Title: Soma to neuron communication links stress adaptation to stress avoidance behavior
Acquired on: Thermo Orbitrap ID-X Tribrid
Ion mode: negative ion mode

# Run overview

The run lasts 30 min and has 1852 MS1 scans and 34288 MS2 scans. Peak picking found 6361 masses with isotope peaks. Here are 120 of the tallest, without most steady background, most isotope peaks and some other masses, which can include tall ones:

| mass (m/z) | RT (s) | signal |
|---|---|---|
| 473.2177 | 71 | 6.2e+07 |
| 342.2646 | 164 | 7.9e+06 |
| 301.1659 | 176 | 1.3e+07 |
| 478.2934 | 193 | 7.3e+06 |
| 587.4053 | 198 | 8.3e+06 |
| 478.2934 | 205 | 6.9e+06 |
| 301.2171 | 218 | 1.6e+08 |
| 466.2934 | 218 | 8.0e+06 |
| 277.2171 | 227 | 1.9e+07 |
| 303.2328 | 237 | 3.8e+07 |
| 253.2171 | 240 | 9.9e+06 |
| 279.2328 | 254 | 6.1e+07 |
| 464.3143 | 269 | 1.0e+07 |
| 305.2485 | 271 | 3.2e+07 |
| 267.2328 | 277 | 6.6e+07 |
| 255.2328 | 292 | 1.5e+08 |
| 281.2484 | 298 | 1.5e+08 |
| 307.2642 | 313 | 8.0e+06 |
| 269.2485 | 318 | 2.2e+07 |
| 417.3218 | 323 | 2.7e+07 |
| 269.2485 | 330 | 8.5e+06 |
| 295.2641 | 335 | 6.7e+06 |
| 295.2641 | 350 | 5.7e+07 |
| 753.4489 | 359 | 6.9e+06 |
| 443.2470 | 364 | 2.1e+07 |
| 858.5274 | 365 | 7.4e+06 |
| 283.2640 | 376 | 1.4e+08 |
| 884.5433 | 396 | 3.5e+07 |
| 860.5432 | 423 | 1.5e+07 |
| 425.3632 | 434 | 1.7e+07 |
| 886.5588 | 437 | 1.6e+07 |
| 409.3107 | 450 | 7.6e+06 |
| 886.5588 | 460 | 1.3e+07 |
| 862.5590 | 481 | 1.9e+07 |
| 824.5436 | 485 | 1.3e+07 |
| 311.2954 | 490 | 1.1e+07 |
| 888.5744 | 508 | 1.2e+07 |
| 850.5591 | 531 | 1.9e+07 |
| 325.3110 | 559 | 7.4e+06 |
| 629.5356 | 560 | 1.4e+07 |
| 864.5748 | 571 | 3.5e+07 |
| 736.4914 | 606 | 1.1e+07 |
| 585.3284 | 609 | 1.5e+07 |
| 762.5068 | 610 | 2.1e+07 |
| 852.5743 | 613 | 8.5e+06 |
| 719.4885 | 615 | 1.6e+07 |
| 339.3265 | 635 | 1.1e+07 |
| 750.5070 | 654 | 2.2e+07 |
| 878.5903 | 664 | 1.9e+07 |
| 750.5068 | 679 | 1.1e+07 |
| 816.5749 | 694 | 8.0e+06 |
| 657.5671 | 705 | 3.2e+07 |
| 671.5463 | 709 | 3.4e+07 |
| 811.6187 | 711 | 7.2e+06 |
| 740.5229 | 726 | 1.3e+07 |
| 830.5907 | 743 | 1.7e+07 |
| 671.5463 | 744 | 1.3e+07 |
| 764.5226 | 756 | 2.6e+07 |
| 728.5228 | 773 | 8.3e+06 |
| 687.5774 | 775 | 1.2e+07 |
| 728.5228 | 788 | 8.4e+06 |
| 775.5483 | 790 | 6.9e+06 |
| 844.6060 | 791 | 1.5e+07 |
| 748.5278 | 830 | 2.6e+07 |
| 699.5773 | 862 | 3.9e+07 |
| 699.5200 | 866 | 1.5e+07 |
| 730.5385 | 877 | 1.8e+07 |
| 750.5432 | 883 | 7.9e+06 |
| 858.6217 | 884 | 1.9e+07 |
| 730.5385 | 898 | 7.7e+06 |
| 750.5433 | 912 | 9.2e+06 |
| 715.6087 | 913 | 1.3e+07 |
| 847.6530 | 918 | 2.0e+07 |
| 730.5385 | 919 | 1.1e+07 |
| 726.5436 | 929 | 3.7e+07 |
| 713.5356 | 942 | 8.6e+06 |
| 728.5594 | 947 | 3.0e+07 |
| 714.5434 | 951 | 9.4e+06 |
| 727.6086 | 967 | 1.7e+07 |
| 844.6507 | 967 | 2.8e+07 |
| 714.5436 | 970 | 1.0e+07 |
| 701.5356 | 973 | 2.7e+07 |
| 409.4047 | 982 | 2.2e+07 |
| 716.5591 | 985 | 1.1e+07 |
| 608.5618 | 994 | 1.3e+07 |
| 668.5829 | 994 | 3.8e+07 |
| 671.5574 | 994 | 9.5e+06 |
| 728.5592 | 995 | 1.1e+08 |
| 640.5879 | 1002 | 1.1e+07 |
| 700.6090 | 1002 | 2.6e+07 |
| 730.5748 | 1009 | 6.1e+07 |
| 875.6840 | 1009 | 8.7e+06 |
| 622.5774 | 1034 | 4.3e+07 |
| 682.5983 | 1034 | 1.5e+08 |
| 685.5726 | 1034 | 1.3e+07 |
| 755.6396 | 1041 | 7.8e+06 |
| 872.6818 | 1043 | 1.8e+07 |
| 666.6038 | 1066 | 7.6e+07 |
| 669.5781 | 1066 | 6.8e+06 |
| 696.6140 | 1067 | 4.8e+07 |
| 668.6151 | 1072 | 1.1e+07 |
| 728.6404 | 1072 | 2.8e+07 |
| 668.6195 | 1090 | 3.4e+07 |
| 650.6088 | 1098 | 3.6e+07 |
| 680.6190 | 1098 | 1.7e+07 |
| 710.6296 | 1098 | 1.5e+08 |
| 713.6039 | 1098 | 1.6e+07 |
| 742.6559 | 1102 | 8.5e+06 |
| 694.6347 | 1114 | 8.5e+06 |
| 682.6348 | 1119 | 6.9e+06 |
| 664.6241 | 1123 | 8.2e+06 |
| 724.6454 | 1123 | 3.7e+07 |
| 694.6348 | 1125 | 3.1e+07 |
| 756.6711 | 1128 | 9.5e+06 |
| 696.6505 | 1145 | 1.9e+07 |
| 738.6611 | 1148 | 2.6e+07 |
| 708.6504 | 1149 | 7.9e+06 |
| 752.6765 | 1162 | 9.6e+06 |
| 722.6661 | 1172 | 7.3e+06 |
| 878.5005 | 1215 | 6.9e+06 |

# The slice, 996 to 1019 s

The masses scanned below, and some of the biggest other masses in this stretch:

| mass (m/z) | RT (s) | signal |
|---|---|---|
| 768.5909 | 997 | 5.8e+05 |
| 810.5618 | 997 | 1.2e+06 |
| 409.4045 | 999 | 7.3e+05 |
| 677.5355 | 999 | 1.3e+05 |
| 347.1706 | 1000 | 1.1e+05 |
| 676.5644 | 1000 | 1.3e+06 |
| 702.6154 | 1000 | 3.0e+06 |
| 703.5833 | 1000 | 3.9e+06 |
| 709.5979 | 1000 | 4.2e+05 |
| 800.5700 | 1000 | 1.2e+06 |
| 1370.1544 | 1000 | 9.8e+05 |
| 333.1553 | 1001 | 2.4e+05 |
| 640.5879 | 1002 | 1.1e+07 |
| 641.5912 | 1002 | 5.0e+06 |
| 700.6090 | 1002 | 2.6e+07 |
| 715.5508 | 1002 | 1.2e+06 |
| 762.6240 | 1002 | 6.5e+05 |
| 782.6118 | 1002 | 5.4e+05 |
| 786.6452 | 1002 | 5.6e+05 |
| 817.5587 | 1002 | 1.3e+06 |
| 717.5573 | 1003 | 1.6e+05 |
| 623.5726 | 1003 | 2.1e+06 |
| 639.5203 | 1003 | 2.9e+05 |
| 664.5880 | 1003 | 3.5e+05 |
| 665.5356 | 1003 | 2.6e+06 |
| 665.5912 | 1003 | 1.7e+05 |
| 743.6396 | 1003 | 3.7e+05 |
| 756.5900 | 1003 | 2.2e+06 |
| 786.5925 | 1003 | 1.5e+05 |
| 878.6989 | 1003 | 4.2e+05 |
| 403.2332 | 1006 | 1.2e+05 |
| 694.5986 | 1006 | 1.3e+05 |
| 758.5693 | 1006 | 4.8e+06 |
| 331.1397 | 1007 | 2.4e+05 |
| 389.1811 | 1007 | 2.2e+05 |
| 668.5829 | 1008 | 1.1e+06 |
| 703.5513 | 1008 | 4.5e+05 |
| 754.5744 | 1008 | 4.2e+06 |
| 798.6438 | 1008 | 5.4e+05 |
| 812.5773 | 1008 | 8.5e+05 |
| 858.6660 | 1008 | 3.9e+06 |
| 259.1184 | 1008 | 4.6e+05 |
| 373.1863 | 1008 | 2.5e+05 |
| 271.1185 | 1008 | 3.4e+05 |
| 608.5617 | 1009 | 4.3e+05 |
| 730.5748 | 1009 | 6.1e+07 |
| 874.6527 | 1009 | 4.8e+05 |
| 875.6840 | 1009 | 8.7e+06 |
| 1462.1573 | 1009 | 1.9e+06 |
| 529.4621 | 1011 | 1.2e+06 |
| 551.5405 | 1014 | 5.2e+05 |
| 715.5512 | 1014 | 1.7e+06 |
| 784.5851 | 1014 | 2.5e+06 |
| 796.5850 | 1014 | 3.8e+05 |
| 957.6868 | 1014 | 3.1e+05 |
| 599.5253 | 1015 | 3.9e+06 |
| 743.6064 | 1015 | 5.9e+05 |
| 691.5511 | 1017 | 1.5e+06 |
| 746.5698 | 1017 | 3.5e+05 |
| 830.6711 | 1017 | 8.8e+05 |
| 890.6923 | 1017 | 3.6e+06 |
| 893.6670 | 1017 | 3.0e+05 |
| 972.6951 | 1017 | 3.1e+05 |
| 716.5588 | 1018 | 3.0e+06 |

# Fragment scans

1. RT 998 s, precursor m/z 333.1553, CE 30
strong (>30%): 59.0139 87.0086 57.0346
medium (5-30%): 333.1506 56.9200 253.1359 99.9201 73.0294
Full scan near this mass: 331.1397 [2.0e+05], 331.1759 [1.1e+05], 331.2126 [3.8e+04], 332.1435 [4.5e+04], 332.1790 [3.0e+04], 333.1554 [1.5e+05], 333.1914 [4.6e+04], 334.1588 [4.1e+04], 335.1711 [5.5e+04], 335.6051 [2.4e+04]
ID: Tentative composition C15H25O8-. Confidence 0.57.
Fragment ions:
- 57.0346 C3H5O-
- 59.0139 C2H3O2-
- 73.0294 C3H5O2-
- 87.0086 C3H3O3-

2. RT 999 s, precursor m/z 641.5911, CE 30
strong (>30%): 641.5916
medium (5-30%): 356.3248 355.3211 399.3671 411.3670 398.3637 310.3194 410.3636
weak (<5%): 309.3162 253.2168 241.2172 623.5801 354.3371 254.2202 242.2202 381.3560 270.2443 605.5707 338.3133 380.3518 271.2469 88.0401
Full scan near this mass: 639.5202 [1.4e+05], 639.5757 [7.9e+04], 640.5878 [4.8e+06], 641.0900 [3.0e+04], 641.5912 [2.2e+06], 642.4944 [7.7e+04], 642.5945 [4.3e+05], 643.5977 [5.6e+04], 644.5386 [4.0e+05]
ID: Composition C39H78NO5-; not identified further. What was isolated is the M+1 isotope of that ion.

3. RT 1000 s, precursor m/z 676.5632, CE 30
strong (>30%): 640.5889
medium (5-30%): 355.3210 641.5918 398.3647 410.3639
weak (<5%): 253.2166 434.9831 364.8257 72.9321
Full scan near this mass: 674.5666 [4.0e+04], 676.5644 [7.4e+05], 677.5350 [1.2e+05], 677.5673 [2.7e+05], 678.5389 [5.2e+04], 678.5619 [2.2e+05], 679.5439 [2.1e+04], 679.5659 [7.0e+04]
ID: Lipid Cer 39:0;O4 (C39H79NO5, [M+Cl]-); chains and positions are not fixed. Confidence 0.92.
Fragment ions:
- 355.3210 C22H43O3-
- 398.3647 C24H48NO3-
- 640.5889 C39H78NO5-

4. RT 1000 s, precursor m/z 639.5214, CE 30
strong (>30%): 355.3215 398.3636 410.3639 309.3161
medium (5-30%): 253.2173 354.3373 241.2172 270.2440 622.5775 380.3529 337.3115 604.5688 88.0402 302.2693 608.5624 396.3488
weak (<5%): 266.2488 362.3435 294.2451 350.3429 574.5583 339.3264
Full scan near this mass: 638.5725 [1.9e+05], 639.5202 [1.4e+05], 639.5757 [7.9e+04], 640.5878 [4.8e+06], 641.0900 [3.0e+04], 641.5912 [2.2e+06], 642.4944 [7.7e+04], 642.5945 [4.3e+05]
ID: Ranked ion formulas (unconfirmed): C39H67N4O3- 0.10.

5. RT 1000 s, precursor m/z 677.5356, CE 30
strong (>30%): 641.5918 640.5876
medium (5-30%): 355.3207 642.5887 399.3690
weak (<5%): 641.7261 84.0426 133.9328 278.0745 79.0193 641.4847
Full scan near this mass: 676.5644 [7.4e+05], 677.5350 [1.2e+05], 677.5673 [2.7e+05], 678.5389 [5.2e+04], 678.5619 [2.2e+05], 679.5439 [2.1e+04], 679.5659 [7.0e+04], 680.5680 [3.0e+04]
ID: Likely inorganic or metal-containing ion. Confidence 0.80. The spectrum may be mixed.

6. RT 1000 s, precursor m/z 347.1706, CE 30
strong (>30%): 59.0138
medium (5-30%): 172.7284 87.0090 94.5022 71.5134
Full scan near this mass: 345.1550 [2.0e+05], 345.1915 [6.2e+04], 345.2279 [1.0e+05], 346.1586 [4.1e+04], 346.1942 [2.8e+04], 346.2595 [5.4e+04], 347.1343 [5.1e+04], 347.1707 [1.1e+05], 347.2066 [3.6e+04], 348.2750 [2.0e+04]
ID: Composition C16H27O8-; not identified further. Confidence 0.98.
Fragment ions:
- 59.0138 C2H3O2-
- 87.0090 C3H3O3-

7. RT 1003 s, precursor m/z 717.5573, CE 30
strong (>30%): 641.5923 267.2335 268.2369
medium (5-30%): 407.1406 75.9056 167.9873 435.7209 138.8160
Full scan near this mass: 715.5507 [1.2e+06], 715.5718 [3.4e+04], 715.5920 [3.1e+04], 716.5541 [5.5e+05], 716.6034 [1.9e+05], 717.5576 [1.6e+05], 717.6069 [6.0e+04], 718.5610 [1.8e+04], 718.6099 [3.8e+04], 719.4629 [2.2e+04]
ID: Tentative composition C44H75O7-. What was isolated is the M+2 isotope of that ion.

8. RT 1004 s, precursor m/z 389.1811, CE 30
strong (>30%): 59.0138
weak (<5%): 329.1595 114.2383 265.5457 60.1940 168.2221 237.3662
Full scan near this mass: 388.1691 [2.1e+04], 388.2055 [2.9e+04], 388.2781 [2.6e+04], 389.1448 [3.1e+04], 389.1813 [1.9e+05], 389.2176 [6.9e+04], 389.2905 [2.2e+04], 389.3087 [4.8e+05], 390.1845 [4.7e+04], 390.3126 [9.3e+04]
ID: Composition C18H29O9-; not identified further. Confidence 0.97. The spectrum may be mixed.
Fragment ions:
- 59.0138 C2H3O2-
- 329.1595 C16H25O7-

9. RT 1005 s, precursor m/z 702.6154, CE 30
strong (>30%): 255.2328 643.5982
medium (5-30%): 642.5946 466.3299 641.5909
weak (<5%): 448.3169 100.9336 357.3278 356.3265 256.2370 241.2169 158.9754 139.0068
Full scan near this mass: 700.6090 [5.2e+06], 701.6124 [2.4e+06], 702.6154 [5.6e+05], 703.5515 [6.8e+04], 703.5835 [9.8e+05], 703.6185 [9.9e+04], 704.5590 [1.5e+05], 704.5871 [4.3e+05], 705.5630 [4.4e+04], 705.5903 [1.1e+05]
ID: Tentative composition C41H82NO7-. What was isolated is the M+2 isotope of that ion. Confidence 0.75.

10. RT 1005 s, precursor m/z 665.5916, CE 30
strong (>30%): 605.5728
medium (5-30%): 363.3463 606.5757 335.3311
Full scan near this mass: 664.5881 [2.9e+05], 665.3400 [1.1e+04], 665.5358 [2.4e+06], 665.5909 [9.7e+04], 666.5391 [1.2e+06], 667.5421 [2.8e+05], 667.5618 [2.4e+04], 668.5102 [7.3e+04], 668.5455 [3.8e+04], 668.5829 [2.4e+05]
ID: Composition C41H78NO5-; not identified further. What was isolated is the M+1 isotope of that ion. The spectrum may be mixed.

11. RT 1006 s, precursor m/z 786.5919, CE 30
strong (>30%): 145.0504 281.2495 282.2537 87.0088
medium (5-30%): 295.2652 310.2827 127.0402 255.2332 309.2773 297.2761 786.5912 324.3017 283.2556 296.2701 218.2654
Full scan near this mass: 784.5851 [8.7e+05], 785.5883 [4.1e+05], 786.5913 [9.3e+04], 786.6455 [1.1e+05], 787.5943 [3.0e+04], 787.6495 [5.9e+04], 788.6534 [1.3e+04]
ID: Unassigned. The spectrum may be mixed.

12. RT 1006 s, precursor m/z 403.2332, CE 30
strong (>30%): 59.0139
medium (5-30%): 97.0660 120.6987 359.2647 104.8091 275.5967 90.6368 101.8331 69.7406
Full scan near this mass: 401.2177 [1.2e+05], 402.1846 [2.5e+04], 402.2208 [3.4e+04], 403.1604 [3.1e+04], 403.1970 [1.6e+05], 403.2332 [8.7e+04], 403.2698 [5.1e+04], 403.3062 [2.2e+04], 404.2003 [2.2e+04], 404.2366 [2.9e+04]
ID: Composition C20H35O8-; not identified further. Confidence 0.99. The spectrum may be mixed.
Fragment ions:
- 59.0139 C2H3O2-
- 97.0660 C6H9O-

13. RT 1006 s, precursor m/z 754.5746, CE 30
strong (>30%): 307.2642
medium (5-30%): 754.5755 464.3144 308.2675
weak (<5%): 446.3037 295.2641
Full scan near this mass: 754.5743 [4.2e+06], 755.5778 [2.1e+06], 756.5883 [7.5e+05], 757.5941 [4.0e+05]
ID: Lipid PE O-38:3 (C43H82NO7P, [M-H]-); chains and positions are not fixed. Confidence 0.99.
Fragment ions:
- 307.2642 C20H35O2-
- 446.3037 C23H45NO5P-
- 464.3144 C23H47NO6P-
- 754.5755 precursor

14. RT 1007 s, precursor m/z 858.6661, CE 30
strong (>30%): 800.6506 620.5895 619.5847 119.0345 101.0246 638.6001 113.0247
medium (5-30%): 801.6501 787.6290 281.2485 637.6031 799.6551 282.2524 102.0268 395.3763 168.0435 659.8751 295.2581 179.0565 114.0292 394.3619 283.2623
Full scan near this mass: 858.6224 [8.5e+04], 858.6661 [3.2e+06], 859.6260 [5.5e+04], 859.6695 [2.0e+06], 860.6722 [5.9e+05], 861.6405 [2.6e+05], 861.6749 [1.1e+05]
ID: Tentative composition C48H92NO11-.

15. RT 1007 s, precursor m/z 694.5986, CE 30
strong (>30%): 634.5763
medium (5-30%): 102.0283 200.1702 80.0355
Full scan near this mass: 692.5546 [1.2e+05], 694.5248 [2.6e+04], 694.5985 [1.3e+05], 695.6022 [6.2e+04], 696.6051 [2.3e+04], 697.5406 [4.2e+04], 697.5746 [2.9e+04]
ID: Tentative composition C42H80NO6-. Confidence 0.86.
Fragment ions:
- 80.0355 CH6NO3-
- 634.5763 C40H76NO4-

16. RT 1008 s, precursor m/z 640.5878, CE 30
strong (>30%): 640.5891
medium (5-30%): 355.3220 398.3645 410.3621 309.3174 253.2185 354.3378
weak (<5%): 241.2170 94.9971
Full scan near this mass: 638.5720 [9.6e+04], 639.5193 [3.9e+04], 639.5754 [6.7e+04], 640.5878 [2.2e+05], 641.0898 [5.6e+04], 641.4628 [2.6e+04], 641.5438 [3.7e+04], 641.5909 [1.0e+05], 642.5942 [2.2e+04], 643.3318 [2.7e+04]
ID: Elutes with scan 3, and the two masses fit one molecule, C39H79NO5, as [M+Cl]- there and [M-H]- here. Lipid Cer 39:0;O4 (C39H79NO5, [M-H]-); chains and positions are not fixed. Confidence 0.97.
Fragment ions:
- 241.2170 C15H29O2-
- 354.3378 C22H44NO2-
- 355.3220 C22H43O3-
- 398.3645 C24H48NO3-
- 640.5891 precursor

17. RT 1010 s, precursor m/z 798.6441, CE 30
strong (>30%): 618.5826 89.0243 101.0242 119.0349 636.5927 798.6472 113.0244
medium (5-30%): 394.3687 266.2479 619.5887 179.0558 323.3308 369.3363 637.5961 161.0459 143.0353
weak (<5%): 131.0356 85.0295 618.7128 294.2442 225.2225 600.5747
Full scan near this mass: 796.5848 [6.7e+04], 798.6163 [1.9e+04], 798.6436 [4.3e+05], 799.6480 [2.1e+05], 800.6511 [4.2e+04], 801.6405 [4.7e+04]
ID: Lipid HexCer 40:1;O3 (C46H89NO9, [M-H]-); chains and positions are not fixed. Confidence 0.92.
Fragment ions:
- 85.0295 C4H5O2-
- 89.0243 C3H5O3-
- 101.0242 C4H5O3-
- 113.0244 C5H5O3-
- 119.0349 C4H7O4-
- 131.0356 C5H7O4-
- 143.0353 C6H7O4-
- 161.0459 C6H9O5-
- 179.0558 C6H11O6-
- 266.2479 C17H32NO-
- 369.3363 C23H45O3-
- 394.3687 C25H48NO2-
- 618.5826 C40H76NO3-
- 636.5927 C40H78NO4-
- 798.6472 precursor

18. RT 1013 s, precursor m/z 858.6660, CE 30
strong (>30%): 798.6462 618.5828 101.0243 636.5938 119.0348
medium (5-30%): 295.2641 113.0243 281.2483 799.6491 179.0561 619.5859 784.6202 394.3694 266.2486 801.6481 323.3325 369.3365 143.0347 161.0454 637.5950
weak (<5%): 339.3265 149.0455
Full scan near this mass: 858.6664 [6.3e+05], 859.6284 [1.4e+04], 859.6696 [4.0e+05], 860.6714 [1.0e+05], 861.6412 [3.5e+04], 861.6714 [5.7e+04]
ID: C48H92NO11-; most likely C46H89NO9 as [M+CH3COO]-. No structure assigned. Confidence 0.98.
Fragment ions:
- 101.0243 C4H5O3-
- 113.0243 C5H5O3-
- 119.0348 C4H7O4-
- 143.0347 C6H7O4-
- 161.0454 C6H9O5-
- 179.0561 C6H11O6-
- 266.2486 C17H32NO-
- 281.2483 C18H33O2-
- 295.2641 C19H35O2-
- 323.3325 C22H43O-
- 339.3265 C22H43O2-
- 369.3365 C23H45O3-
- 394.3694 C25H48NO2-
- 618.5828 C40H76NO3-
- 636.5938 C40H78NO4-
- 798.6462 C46H88NO9-
- 801.6481 C46H89O10-

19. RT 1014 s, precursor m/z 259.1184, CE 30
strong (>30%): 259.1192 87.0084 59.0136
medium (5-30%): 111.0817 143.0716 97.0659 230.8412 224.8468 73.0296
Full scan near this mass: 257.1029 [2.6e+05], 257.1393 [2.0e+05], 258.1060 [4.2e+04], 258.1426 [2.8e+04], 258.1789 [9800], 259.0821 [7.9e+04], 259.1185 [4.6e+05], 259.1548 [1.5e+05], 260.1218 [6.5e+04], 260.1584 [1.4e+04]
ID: Composition C12H19O6-; not identified further. Confidence 1.00.
Fragment ions:
- 59.0136 C2H3O2-
- 73.0296 C3H5O2-
- 87.0084 C3H3O3-
- 97.0659 C6H9O-
- 111.0817 C7H11O-
- 143.0716 C7H11O3-
- 259.1192 precursor

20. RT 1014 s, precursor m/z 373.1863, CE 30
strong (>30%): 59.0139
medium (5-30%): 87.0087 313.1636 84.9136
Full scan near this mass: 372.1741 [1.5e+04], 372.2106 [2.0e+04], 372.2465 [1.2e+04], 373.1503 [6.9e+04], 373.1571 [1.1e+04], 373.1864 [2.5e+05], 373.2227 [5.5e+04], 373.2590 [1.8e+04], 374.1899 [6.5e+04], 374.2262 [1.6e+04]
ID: Composition C18H29O8-; not identified further. Confidence 0.96.
Fragment ions:
- 59.0139 C2H3O2-
- 87.0087 C3H3O3-

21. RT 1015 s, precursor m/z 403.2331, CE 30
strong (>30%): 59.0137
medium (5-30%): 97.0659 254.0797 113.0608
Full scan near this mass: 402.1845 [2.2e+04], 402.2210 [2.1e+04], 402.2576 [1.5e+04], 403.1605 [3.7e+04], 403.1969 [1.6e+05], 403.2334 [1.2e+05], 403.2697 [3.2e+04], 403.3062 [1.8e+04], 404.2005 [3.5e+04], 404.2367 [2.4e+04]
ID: Composition C20H35O8-; not identified further. Confidence 0.97.
Fragment ions:
- 59.0137 C2H3O2-
- 97.0659 C6H9O-
- 113.0608 C6H9O2-

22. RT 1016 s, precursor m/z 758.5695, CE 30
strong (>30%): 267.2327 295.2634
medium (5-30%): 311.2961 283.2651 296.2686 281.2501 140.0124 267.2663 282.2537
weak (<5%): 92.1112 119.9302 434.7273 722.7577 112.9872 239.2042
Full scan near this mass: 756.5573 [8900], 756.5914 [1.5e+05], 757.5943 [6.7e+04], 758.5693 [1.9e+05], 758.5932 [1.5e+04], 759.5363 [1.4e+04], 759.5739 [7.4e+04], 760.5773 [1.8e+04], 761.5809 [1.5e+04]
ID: Level 3: PE 37:1 | C42H82NO8P | [M-H]-.
Fragment ions:
- 112.9872 C4HO4-
- 140.0124 C2H7NO4P-
- 267.2327 C17H31O2-
- 283.2651 C18H35O2-
- 295.2634 C19H35O2-
- 311.2961 C20H39O2-

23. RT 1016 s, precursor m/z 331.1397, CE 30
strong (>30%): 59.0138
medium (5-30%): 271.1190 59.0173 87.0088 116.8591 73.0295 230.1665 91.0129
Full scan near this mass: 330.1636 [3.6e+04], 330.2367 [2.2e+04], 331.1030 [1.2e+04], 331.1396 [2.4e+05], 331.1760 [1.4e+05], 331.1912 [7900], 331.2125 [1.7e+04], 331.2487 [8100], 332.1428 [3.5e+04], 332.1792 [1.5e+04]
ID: Composition C15H23O8-; not identified further. Confidence 0.99.
Fragment ions:
- 59.0138 C2H3O2-
- 73.0295 C3H5O2-
- 87.0088 C3H3O3-
- 271.1190 C13H19O6-

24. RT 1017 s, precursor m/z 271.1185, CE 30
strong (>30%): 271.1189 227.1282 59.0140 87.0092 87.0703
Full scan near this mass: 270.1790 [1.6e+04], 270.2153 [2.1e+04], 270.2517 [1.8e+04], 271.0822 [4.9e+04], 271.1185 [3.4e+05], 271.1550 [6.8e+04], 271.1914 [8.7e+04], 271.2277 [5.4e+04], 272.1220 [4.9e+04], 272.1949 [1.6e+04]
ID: Composition C13H19O6-; not identified further. Confidence 0.96.
Ranked candidates for C13H20O6 [M-H]-:
- 0.09 6-Acetoxy-piliformic-acid, CC(=O)OCCCCCC=C(C(=O)O)C(C)C(=O)O
- 0.09 Asperitaconic acid B, C=C(C(=O)O)C(CCCCCCOC(C)=O)C(=O)O
- 0.82 other
Fragment ions:
- 59.0140 C2H3O2-
- 87.0092 C3H3O3-
- 227.1282 C12H19O4-
- 271.1189 precursor

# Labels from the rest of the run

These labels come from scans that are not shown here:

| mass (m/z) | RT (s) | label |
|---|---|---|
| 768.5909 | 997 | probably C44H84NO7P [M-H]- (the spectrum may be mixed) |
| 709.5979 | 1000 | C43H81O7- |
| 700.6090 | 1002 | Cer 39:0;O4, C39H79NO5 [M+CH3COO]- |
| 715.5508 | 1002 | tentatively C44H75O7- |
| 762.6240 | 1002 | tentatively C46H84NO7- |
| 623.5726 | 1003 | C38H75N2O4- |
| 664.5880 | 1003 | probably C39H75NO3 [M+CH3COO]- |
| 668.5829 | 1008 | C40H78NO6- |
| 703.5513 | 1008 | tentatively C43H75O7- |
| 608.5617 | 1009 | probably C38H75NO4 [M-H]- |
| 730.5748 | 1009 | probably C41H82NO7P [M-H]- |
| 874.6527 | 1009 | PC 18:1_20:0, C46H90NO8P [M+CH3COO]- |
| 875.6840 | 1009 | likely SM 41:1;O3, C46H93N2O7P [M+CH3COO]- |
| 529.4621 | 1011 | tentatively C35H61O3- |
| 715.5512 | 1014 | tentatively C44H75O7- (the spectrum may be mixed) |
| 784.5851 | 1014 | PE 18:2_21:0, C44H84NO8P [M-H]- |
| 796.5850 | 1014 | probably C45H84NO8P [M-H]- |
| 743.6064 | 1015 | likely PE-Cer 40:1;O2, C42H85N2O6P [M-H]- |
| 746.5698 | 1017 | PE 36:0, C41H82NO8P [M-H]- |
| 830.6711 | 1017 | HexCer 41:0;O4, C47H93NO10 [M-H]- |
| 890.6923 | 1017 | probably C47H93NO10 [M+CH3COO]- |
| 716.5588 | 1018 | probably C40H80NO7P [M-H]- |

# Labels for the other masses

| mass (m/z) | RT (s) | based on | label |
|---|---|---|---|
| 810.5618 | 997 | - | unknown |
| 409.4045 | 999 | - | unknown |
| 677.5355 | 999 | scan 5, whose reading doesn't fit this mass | unknown |
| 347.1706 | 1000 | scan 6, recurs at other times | C16H27O8- (perhaps background, or a peak's tail) |
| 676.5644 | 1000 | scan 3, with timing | probably [M+Cl]- of the molecule that gives 640.5879 (Cer 39:0;O4) |
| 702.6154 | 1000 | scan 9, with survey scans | probably an isotope peak of 700.6090 |
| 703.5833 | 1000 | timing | probably [M+NO3]- of the molecule that gives 640.5879 (Cer 39:0;O4) |
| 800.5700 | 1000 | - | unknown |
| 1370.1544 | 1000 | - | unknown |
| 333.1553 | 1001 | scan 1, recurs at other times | tentatively C15H25O8- (perhaps background, or a peak's tail) |
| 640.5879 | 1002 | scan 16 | Cer 39:0;O4, C39H79NO5 [M-H]- |
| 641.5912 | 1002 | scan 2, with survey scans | probably an isotope peak of 640.5879 |
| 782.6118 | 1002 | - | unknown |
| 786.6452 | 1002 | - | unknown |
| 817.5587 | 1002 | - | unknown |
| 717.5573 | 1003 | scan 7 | perhaps an isotope peak of C44H75O7- |
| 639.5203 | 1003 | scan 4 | unknown |
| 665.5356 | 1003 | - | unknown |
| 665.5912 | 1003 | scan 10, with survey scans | probably an isotope peak of 664.5880 |
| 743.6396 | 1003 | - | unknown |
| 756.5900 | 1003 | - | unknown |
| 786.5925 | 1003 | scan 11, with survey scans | probably an isotope peak of 784.5849 |
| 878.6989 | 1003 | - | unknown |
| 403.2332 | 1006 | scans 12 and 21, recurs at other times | C20H35O8- (the spectrum may be mixed) (perhaps background, or a peak's tail) |
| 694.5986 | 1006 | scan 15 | tentatively C42H80NO6- |
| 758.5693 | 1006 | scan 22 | PE 37:1, C42H82NO8P [M-H]- |
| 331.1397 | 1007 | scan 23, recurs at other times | C15H23O8- (perhaps background, or a peak's tail) |
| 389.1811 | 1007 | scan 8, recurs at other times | C18H29O9- (the spectrum may be mixed) (perhaps background, or a peak's tail) |
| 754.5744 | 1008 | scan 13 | PE O-38:3, C43H82NO7P [M-H]- |
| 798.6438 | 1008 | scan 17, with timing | probably [M-H]- of the molecule that gives 858.6660 (C46H89NO9) |
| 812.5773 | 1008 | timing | probably [M-H+CH3COONa]- of the molecule that gives 730.5748 (C41H82NO7P) |
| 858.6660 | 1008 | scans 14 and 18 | probably C46H89NO9 [M+CH3COO]- |
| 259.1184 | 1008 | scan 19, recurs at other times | C12H19O6- (perhaps background, or a peak's tail) |
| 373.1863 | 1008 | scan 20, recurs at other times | C18H29O8- (perhaps background, or a peak's tail) |
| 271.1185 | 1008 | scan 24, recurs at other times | C13H19O6- (perhaps background, or a peak's tail) |
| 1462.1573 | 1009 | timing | probably [2M-H]- of the molecule that gives 730.5748 (C41H82NO7P) |
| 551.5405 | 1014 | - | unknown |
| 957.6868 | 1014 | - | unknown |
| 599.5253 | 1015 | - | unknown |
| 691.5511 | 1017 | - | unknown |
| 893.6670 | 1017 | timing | probably [M+NO3]- of the molecule that gives 830.6711 (HexCer 41:0;O4) |
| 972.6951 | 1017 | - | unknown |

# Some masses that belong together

- At 1002 s, 3 masses probably come from one molecule, Cer 39:0;O4 (C39H79NO5): 640.5879 [M-H]-, 676.5644 [M+Cl]- and 703.5833 [M+NO3]-.
- At 1008 s, 2 masses probably come from one molecule, C46H89NO9: 858.6660 [M+CH3COO]- and 798.6438 [M-H]-.
- At 1009 s, 3 masses probably come from one molecule, C41H82NO7P: 730.5748 [M-H]-, 812.5773 [M-H+CH3COONa]- and 1462.1573 [2M-H]-.
- At 1017 s, 2 masses probably come from one molecule, HexCer 41:0;O4 (C47H93NO10): 830.6711 [M-H]- and 893.6670 [M+NO3]-.